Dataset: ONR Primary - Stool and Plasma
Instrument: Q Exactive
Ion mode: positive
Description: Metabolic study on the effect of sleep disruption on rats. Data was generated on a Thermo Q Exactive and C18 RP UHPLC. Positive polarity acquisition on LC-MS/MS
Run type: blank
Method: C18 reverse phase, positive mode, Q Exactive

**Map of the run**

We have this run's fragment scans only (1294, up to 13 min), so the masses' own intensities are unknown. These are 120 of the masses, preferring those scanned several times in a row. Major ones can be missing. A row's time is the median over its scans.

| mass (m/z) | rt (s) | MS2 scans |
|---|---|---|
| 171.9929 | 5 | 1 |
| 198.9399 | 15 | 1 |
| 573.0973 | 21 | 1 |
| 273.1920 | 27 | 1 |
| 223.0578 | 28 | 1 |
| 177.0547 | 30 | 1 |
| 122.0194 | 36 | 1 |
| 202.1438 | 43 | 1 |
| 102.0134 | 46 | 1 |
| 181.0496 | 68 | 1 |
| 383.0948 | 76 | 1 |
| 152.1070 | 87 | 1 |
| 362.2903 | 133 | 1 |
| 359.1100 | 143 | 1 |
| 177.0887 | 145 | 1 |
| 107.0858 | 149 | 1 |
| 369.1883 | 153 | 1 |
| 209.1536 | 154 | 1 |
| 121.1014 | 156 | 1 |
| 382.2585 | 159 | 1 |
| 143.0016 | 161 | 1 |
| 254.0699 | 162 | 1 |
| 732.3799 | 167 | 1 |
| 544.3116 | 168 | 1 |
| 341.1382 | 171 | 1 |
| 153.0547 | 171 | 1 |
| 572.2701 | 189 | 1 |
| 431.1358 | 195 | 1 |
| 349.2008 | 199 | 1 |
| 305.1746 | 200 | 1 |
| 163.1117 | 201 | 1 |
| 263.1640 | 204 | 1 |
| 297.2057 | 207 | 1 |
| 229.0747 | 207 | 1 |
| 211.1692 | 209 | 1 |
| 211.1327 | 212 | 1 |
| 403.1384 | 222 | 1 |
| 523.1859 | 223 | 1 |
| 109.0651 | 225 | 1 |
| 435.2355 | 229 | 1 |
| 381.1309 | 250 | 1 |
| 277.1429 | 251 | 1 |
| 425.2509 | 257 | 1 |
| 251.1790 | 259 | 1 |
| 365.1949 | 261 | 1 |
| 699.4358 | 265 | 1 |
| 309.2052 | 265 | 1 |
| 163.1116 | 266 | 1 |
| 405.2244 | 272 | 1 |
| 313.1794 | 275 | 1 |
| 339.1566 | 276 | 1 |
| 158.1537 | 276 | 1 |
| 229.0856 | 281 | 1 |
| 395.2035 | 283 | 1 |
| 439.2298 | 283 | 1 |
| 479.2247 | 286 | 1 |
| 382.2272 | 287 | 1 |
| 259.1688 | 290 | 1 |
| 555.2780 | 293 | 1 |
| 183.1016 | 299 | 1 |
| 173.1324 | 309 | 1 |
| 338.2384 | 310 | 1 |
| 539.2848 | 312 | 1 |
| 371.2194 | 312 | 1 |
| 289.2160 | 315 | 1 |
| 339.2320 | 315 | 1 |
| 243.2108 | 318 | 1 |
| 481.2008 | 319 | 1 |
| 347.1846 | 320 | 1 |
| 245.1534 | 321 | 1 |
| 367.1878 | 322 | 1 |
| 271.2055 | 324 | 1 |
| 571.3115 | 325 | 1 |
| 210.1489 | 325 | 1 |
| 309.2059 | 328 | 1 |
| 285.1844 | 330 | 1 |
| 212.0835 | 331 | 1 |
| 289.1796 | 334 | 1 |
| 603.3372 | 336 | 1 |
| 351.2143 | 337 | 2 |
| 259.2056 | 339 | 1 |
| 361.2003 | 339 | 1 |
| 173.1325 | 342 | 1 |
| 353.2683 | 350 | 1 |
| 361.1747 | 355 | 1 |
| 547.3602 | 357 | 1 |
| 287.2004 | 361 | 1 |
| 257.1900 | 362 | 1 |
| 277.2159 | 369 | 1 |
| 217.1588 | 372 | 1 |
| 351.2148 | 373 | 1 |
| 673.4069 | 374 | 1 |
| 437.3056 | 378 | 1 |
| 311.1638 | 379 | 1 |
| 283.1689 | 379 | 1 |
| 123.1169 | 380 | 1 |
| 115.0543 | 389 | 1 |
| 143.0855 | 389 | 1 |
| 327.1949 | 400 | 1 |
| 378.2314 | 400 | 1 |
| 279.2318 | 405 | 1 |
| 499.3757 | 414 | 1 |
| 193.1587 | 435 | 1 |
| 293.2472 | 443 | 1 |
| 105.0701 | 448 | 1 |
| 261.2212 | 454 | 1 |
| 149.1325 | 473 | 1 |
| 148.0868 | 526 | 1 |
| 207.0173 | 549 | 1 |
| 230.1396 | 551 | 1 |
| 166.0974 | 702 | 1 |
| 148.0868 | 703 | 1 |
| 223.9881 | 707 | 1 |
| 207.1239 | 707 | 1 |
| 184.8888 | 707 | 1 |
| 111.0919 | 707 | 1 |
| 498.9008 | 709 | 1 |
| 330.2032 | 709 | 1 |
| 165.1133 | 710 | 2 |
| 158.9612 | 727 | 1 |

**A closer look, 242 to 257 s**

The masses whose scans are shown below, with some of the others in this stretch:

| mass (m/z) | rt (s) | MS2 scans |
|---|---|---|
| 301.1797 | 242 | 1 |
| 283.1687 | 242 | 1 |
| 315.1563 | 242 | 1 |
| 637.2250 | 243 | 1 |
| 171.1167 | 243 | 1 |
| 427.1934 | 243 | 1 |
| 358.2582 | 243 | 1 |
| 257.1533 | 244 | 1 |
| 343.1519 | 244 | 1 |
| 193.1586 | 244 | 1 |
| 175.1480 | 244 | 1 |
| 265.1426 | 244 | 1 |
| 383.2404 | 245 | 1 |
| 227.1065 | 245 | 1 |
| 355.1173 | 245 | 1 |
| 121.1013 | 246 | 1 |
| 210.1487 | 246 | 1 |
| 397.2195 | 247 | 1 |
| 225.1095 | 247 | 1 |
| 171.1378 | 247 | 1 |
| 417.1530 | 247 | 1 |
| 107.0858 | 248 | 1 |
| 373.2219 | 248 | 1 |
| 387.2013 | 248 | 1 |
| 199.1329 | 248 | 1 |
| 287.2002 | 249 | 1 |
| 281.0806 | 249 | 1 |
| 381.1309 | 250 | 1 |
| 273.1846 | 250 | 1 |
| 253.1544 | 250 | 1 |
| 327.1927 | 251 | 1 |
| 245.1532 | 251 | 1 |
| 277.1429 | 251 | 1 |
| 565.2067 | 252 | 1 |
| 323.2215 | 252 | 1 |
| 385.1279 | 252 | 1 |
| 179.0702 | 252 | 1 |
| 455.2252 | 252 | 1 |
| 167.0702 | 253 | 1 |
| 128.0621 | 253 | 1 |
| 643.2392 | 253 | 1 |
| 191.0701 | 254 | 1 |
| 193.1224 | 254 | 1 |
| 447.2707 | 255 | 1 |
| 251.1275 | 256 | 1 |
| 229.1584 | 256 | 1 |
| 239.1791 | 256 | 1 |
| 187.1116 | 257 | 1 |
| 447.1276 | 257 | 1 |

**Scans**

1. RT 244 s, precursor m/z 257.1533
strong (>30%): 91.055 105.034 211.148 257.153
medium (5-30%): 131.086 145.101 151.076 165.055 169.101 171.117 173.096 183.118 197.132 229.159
Ion formula C17H21O2+; adduct and structure open. (p = 0.99).
Peak assignments: 91.055 C7H7+; 105.034 C7H5O+; 131.086 C10H11+; 145.101 C11H13+; 151.076 C9H11O2+; 169.101 C13H13+; 171.117 C13H15+; 173.096 C12H13O+; 183.118 C14H15+; 197.132 C15H17+; 211.148 C16H19+; 229.159 C16H21O+; 257.153 precursor

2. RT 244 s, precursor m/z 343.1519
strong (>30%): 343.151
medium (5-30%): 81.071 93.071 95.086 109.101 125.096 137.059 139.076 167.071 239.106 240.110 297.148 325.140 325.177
Tentative composition C18H24NaO5+. This ion alone may not settle the call. (p = 0.69).
Peak assignments: 81.071 C6H9+; 93.071 C7H9+; 95.086 C7H11+; 109.101 C8H13+; 125.096 C8H13O+; 137.059 C8H9O2+; 139.076 C8H11O2+; 167.071 C9H11O3+; 239.106 C16H15O2+; 343.151 precursor

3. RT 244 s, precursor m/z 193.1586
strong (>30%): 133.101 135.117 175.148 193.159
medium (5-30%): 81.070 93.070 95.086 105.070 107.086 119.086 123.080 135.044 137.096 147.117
C13H21O+; most likely C13H20O as [M+H]+. No structure assigned. (p = 0.79).
Structure candidates for C13H20O [M+H]+, most likely first: 10% Ionone, CC(=O)C=CC1C(C)=CCCC1(C)C; 5% 1-(3-methyl-6-prop-1-en-2-ylcyclohex-2-en-1-yl)propan-2-one, C=C(C)C1CCC(C)=CC1CC(C)=O; 4% pseudoionone, CC(=O)C=CC=C(C)CCC=C(C)C; 81% something else
Peak assignments: 81.070 C6H9+; 93.070 C7H9+; 95.086 C7H11+; 105.070 C8H9+; 107.086 C8H11+; 119.086 C9H11+; 123.080 C8H11O+; 133.101 C10H13+; 135.117 C10H15+; 137.096 C9H13O+; 147.117 C11H15+; 175.148 C13H19+; 193.159 precursor

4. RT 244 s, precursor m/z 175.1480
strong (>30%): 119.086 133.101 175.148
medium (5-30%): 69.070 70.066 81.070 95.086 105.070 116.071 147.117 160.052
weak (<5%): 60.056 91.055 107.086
Appears at about the same time as scan 3, and the two masses fit one molecule, C13H20O, as [M+H]+ there and [M+H-H2O]+ here. Going by this scan only: Neutral losses: C2H4 to 147.117, C3H6 to 133.101, C4H8 to 119.086. Fragments with one fitting formula: 147.117 C11H15+, 133.101 C10H13+, 119.086 C9H11+, 107.086 C8H11+, 105.070 C8H9+, 95.086 C7H11+, 91.055 C7H7+, 81.070 C6H9+.

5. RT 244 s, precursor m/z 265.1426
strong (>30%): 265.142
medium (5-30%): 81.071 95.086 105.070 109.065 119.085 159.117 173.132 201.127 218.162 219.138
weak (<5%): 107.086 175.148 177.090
Tentative formulas, best first: C15H21O4+, score 0.82. Assuming C15H21O4+: assigned ions: 219.138 C14H19O2+, 201.127 C14H17O+, 175.148 C13H19+, 173.132 C13H17+, 159.117 C12H15+, 119.085 C9H11+, 109.065 C7H9O+, 107.086 C8H11+, 105.070 C8H9+, 95.086 C7H11+, 81.071 C6H9+. Neutral losses: CH2O2 to 219.138, CH2O2 + H2O to 201.127, C6H10O4 to 119.085.

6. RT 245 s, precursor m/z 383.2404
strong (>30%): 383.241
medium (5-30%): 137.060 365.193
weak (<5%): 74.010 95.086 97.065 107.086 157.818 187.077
Fragments with one fitting formula: 107.086 C8H11+, 97.065 C6H9O+, 95.086 C7H11+.

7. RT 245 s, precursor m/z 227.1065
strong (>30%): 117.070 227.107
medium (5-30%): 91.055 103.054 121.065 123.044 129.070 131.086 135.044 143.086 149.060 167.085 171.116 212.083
Tentatively Pinosylvin methyl ether, COc1cc(O)cc(C=Cc2ccccc2)c1 (C15H14O2, [M+H]+). (p = 0.64).
Structure candidates for C15H14O2 [M+H]+, most likely first: 64% Pinosylvin methyl ether, COc1cc(O)cc(C=Cc2ccccc2)c1; 4% C=C1C(OC)=CC(=O)C1C=Cc1ccccc1; 3% 5-methoxy-2-[(E)-2-phenylethenyl]phenol, COc1ccc(C=Cc2ccccc2)c(O)c1; 29% something else
Peak assignments: 91.055 C7H7+; 103.054 C8H7+; 117.070 C9H9+; 121.065 C8H9O+; 123.044 C7H7O2+; 129.070 C10H9+; 131.086 C10H11+; 135.044 C8H7O2+; 143.086 C11H11+; 149.060 C9H9O2+; 167.085 C13H11+; 171.116 C13H15+; 212.083 C14H12O2+•; 227.107 precursor

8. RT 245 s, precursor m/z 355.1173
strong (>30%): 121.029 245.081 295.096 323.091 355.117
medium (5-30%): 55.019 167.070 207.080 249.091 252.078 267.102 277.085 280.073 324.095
C20H19O6+; most likely C20H18O6 as [M+H]+. No structure assigned. (p = 0.75).
Structure candidates for C20H18O6 [M+H]+, most likely first: 8% COC1=C(c2ccc(O)cc2)C2(CO2)C(OC)(c2ccc(O)cc2)C1=O; 3% 3-Hydroxyterphenyllin, COc1cc(-c2ccc(O)cc2)c(OC)c(O)c1-c1ccc(O)c(O)c1; 89% something else
Peak assignments: 55.019 C3H3O+; 121.029 C7H5O2+; 167.070 C9H11O3+; 207.080 C15H11O+; 245.081 C14H13O4+; 249.091 C17H13O2+; 252.078 C16H12O3+•; 267.102 C17H15O3+; 277.085 C18H13O3+; 280.073 C17H12O4+•; 323.091 C19H15O5+; 355.117 precursor

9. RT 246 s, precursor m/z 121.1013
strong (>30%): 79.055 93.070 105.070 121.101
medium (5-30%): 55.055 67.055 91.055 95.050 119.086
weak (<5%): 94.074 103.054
Ion formula C9H13+; adduct and structure open. (p = 1.00).
Peak assignments: 55.055 C4H7+; 67.055 C5H7+; 79.055 C6H7+; 91.055 C7H7+; 93.070 C7H9+; 105.070 C8H9+; 121.101 precursor

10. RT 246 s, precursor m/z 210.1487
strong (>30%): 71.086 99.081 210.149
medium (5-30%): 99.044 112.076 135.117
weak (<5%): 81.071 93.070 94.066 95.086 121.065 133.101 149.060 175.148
Ion formula C12H20NO2+; adduct and structure open. (p = 0.94).
Peak assignments: 71.086 C5H11+; 95.086 C7H11+; 99.044 C5H7O2+; 99.081 C6H11O+; 112.076 C6H10NO+; 135.117 C10H15+; 210.149 precursor

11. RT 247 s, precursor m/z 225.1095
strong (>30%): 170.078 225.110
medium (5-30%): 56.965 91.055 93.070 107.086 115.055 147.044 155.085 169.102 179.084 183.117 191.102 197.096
Tentative composition C10H18NaO4+. This ion alone may not settle the call.

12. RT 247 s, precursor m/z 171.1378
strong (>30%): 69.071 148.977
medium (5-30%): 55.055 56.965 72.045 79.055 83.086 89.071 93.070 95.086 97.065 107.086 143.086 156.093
Ion formula C10H19O2+; adduct and structure open. (p = 1.00).
Structure candidates for C10H18O2 [M+H]+, most likely first: 22% Citronellic acid, CC(C)=CCCC(C)CC(=O)O; 8% delta-Decalactone, CCCCCC1CCCC(=O)O1; 7% gamma-Decalactone, CCCCCCC1CCC(=O)O1; 63% something else
Peak assignments: 55.055 C4H7+; 69.071 C5H9+; 79.055 C6H7+; 83.086 C6H11+; 93.070 C7H9+; 95.086 C7H11+; 97.065 C6H9O+; 107.086 C8H11+

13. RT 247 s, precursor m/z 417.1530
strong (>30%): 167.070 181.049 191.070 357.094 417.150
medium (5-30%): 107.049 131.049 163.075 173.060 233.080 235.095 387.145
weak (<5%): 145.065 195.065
Ion formula C22H25O8+; adduct and structure open. (p = 1.00). Class: Furanoid lignans.
Peak assignments: 107.049 C7H7O+; 131.049 C9H7O+; 145.065 C10H9O+; 163.075 C10H11O2+; 167.070 C9H11O3+; 173.060 C11H9O2+; 181.049 C9H9O4+; 191.070 C11H11O3+; 195.065 C10H11O4+; 233.080 C13H13O4+; 387.145 C21H23O7+; 417.150 precursor

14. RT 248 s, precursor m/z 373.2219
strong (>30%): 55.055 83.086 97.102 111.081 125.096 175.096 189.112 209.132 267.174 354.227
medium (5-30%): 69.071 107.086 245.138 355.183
Tentative composition C19H33O7+. (p = 0.88).
Peak assignments: 55.055 C4H7+; 69.071 C5H9+; 83.086 C6H11+; 97.102 C7H13+; 107.086 C8H11+; 111.081 C7H11O+; 125.096 C8H13O+; 175.096 C8H15O4+; 189.112 C9H17O4+; 209.132 C16H17+; 245.138 C12H21O5+

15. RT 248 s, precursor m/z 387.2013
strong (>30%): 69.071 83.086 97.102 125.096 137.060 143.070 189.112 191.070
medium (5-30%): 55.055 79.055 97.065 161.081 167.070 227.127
C19H31O8+; most likely C19H30O8 as [M+H]+. No structure assigned. (p = 0.78).
Peak assignments: 55.055 C4H7+; 69.071 C5H9+; 79.055 C6H7+; 83.086 C6H11+; 97.065 C6H9O+; 97.102 C7H13+; 125.096 C8H13O+; 137.060 C8H9O2+; 143.070 C7H11O3+; 161.081 C7H13O4+; 167.070 C9H11O3+; 189.112 C9H17O4+; 191.070 C11H11O3+

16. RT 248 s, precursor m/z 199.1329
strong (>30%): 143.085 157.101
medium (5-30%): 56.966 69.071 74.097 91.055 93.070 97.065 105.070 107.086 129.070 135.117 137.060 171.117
Ion formula C11H19O3+; adduct and structure open.

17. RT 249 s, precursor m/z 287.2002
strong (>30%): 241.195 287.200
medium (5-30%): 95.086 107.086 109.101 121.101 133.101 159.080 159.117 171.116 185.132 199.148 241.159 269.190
Ion formula C19H27O2+; adduct and structure open. (p = 1.00).
Peak assignments: 95.086 C7H11+; 107.086 C8H11+; 109.101 C8H13+; 121.101 C9H13+; 133.101 C10H13+; 159.080 C11H11O+; 159.117 C12H15+; 171.116 C13H15+; 185.132 C14H17+; 199.148 C15H19+; 241.159 C17H21O+; 241.195 C18H25+; 269.190 C19H25O+; 287.200 precursor

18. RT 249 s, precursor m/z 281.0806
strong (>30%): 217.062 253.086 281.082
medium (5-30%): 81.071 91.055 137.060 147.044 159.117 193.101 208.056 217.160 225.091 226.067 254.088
Ion formula C17H13O4+; adduct and structure open. (p = 0.97).
Peak assignments: 91.055 C7H7+; 147.044 C9H7O2+; 193.101 C15H13+; 225.091 C15H13O2+; 253.086 C16H13O3+; 281.082 precursor

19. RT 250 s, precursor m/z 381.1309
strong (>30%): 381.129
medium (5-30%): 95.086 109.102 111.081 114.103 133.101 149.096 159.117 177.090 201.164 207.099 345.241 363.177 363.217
Fragments with one fitting formula: 159.117 C12H15+, 149.096 C10H13O+, 133.101 C10H13+, 114.103 C5H12N3+, 111.081 C7H11O+, 109.102 C8H13+.

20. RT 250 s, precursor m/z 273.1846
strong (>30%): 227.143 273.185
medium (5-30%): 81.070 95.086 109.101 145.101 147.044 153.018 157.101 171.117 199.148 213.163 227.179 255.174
Ion formula C18H25O2+; adduct and structure open. (p = 1.00).
Peak assignments: 81.070 C6H9+; 95.086 C7H11+; 109.101 C8H13+; 145.101 C11H13+; 147.044 C9H7O2+; 157.101 C12H13+; 171.117 C13H15+; 199.148 C15H19+; 213.163 C16H21+; 227.143 C16H19O+; 255.174 C18H23O+; 273.185 precursor

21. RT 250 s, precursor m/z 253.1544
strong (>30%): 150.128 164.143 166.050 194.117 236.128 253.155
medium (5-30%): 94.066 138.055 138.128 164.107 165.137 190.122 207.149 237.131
Ion formula C13H21N2O3+; adduct and structure open. (p = 0.91).
Peak assignments: 94.066 C6H8N+; 138.055 C7H8NO2+; 138.128 C9H16N+; 150.128 C10H16N+; 164.107 C10H14NO+; 164.143 C11H18N+; 166.050 C8H8NO3+; 190.122 C12H16NO+; 194.117 C11H16NO2+; 207.149 C12H19N2O+; 236.128 C13H18NO3+; 253.155 precursor

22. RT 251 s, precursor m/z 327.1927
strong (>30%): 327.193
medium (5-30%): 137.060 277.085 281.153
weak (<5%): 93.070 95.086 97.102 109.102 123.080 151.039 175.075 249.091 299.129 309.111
Tentative composition C19H28NaO3+. (p = 0.66).
Peak assignments: 93.070 C7H9+; 95.086 C7H11+; 97.102 C7H13+; 109.102 C8H13+; 123.080 C8H11O+; 137.060 C8H9O2+; 151.039 C8H7O3+; 175.075 C11H11O2+; 327.193 precursor

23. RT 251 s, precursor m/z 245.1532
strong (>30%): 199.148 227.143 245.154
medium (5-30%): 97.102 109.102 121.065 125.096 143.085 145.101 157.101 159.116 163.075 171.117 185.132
Ion formula C16H21O2+; adduct and structure open. (p = 1.00).
Peak assignments: 97.102 C7H13+; 109.102 C8H13+; 121.065 C8H9O+; 125.096 C8H13O+; 143.085 C11H11+; 145.101 C11H13+; 157.101 C12H13+; 159.116 C12H15+; 163.075 C10H11O2+; 171.117 C13H15+; 185.132 C14H17+; 199.148 C15H19+; 227.143 C16H19O+; 245.154 precursor

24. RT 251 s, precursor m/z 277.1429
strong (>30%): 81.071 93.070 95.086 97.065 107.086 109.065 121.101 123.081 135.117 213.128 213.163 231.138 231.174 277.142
Ion formula C16H21O4+; adduct and structure open. This scan alone may not settle the call. (p = 0.93).
Peak assignments: 81.071 C6H9+; 93.070 C7H9+; 95.086 C7H11+; 97.065 C6H9O+; 107.086 C8H11+; 109.065 C7H9O+; 121.101 C9H13+; 123.081 C8H11O+; 135.117 C10H15+; 213.128 C15H17O+; 231.138 C15H19O2+; 277.142 precursor

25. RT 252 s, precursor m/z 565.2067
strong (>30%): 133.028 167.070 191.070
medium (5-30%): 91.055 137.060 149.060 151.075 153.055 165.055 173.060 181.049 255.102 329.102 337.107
Ion formula C31H33O10+; adduct and structure open. (p = 0.93).
Peak assignments: 91.055 C7H7+; 133.028 C8H5O2+; 137.060 C8H9O2+; 149.060 C9H9O2+; 151.075 C9H11O2+; 153.055 C8H9O3+; 165.055 C9H9O3+; 167.070 C9H11O3+; 173.060 C11H9O2+; 181.049 C9H9O4+; 191.070 C11H11O3+; 255.102 C16H15O3+; 329.102 C18H17O6+; 337.107 C20H17O5+

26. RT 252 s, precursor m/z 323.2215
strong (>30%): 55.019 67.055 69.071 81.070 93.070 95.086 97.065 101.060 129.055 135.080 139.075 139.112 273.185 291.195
A weak lead: FA 18:4;O2 methyl ester, C19H30O4, [M+H]+. (p = 0.51).
Peak assignments: 55.019 C3H3O+; 67.055 C5H7+; 69.071 C5H9+; 81.070 C6H9+; 93.070 C7H9+; 95.086 C7H11+; 97.065 C6H9O+; 101.060 C5H9O2+; 129.055 C6H9O3+; 135.080 C9H11O+; 139.075 C8H11O2+; 139.112 C9H15O+; 273.185 C18H25O2+; 291.195 C18H27O3+

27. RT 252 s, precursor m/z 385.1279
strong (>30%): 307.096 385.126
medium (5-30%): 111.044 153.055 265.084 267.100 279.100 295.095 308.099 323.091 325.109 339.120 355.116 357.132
Fragments with one fitting formula: 153.055 C8H9O3+, 111.044 C6H7O2+.

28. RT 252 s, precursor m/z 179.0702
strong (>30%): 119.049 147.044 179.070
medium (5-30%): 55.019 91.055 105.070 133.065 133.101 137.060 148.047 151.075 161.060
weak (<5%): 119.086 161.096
[M+H]+, C10H10O3, COc1cc(C=CC=O)ccc1O, Coniferyl aldehyde [level 2] A positional isomer or stereoisomer could give the same spectrum.
Peak assignments: 55.019 C3H3O+; 91.055 C7H7+ benzyl/tropylium; 105.070 C8H9+; 119.049 C8H7O+; 133.065 C9H9O+; 137.060 C8H9O2+; 147.044 C9H7O2+ coumaroyl acylium; 151.075 C9H11O2+; 161.060 C10H9O2+; 179.070 precursor

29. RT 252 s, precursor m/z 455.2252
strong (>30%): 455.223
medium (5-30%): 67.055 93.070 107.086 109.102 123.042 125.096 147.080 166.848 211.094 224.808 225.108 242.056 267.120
Tentative composition C21H36NaO9+. (p = 0.55).
Peak assignments: 67.055 C5H7+; 93.070 C7H9+; 107.086 C8H11+; 109.102 C8H13+; 123.042 C5H8NaO2+; 125.096 C8H13O+; 147.080 C10H11O+; 211.094 C9H16NaO4+; 267.120 C12H20NaO5+; 455.223 precursor

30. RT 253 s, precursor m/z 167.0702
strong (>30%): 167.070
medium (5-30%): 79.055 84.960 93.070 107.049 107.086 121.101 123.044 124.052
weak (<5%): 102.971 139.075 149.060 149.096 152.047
Ion formula C9H11O3+; adduct and structure open. (p = 0.99).
Structure candidates, most likely first: 6% COc1cc(CO)cc(OC)c1O as [M+H-H2O]+; 4% 2,4-Dimethoxybenzaldehyde, COc1ccc(C=O)c(OC)c1 as [M+H]+; 90% something else
Peak assignments: 79.055 C6H7+; 93.070 C7H9+; 107.049 C7H7O+; 123.044 C7H7O2+; 124.052 C7H8O2+•; 139.075 C8H11O2+; 149.060 C9H9O2+; 152.047 C8H8O3+•; 167.070 precursor

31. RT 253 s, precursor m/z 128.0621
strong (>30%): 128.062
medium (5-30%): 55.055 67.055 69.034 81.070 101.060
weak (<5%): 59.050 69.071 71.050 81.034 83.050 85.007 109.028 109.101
Fragments with one fitting formula: 67.055 C5H7+.

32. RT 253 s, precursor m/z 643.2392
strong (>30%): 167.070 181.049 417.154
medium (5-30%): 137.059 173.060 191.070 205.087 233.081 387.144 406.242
C33H39O13+; most likely C33H38O13 as [M+H]+. No structure assigned. (p = 0.92).
Peak assignments: 137.059 C8H9O2+; 167.070 C9H11O3+; 173.060 C11H9O2+; 181.049 C9H9O4+; 191.070 C11H11O3+; 205.087 C12H13O3+; 233.081 C13H13O4+; 387.144 C21H23O7+; 417.154 C22H25O8+

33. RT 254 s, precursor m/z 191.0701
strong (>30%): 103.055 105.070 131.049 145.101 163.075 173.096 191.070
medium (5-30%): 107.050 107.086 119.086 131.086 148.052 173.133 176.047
Ion formula C11H11O3+; adduct and structure open. (p = 1.00).
Peak assignments: 103.055 C8H7+; 105.070 C8H9+; 107.050 C7H7O+; 107.086 C8H11+; 119.086 C9H11+; 131.049 C9H7O+; 148.052 C9H8O2+•; 163.075 C10H11O2+; 176.047 C10H8O3+•; 191.070 precursor

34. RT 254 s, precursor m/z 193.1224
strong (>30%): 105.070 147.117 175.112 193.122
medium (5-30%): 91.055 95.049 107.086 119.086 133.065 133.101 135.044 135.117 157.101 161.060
Ion formula C12H17O2+; adduct and structure open. (p = 1.00).
Peak assignments: 91.055 C7H7+; 95.049 C6H7O+; 105.070 C8H9+; 107.086 C8H11+; 119.086 C9H11+; 133.065 C9H9O+; 133.101 C10H13+; 135.044 C8H7O2+; 135.117 C10H15+; 147.117 C11H15+; 157.101 C12H13+; 175.112 C12H15O+; 193.122 precursor

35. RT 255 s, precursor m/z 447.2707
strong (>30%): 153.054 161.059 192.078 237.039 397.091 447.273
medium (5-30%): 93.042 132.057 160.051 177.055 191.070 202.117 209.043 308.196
C24H40NaO6+; most likely C24H40O6 as [M+Na]+. No structure assigned. This scan alone may not settle the call. (p = 0.89).
Peak assignments: 132.057 C9H8O+•; 153.054 C8H9O3+; 160.051 C10H8O2+•; 161.059 C10H9O2+; 177.055 C10H9O3+; 191.070 C11H11O3+; 192.078 C11H12O3+•; 209.043 C8H10NaO5+; 447.273 precursor

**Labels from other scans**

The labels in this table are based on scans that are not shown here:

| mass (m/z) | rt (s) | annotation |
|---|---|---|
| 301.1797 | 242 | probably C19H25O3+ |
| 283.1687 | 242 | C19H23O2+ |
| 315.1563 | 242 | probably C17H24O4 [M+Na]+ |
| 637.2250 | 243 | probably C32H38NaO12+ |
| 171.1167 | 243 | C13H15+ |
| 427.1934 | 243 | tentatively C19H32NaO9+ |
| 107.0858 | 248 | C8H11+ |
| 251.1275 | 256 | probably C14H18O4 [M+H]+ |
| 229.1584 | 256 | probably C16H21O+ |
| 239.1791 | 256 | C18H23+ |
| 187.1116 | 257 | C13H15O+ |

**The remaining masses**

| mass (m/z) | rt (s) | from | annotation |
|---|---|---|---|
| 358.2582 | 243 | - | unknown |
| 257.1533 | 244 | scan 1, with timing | probably [M+H-2H2O]+ of the molecule that gives 315.1563 (C17H24O4) |
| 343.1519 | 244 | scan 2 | tentatively C18H24NaO5+ |
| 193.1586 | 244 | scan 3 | probably C13H20O [M+H]+ |
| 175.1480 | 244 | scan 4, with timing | probably [M+H-H2O]+ of the molecule that gives 193.1586 (C13H20O) |
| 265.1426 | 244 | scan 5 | unknown |
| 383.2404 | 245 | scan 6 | unknown |
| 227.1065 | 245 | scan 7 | tentatively Pinosylvin methyl ether, C15H14O2 [M+H]+ |
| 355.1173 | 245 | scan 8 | probably C20H18O6 [M+H]+ |
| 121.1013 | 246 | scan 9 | C9H13+ |
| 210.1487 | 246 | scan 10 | C12H20NO2+ |
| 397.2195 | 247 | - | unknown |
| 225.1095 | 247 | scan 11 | tentatively C10H18NaO4+ |
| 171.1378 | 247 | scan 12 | C10H19O2+ |
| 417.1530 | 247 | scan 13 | C22H25O8+ |
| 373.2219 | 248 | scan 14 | tentatively C19H33O7+ |
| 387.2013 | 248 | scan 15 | probably C19H30O8 [M+H]+ |
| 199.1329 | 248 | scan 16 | probably C11H19O3+ |
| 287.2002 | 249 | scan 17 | C19H27O2+ |
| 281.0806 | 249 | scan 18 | C17H13O4+ |
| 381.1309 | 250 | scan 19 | unknown |
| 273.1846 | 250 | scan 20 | C18H25O2+ |
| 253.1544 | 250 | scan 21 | C13H21N2O3+ |
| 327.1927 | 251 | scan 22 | tentatively C19H28NaO3+ |
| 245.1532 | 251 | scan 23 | C16H21O2+ |
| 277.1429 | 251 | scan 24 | probably C16H21O4+ |
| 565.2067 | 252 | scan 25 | C31H33O10+ |
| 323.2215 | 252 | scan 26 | tentatively FA 18:4;O2 methyl ester, C19H30O4 [M+H]+ |
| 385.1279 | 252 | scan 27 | unknown |
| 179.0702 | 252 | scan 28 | putatively Coniferyl aldehyde, C10H10O3 [M+H]+ |
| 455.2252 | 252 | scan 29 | tentatively C21H36NaO9+ |
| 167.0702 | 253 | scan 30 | C9H11O3+ |
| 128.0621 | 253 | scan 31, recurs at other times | unknown (perhaps background, or a peak's tail) |
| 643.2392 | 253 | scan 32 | probably C33H38O13 [M+H]+ |
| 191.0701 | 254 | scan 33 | C11H11O3+ |
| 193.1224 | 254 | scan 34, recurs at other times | C12H17O2+ (perhaps background, or a peak's tail) |
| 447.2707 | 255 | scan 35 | probably C24H40O6 [M+Na]+ |
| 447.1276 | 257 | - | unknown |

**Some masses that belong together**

- At 242 s, 2 masses probably come from one molecule, C17H24O4: 315.1563 [M+Na]+ and 257.1533 [M+H-2H2O]+.
- At 244 s, 2 masses probably come from one molecule, C13H20O: 193.1586 [M+H]+ and 175.1480 [M+H-H2O]+.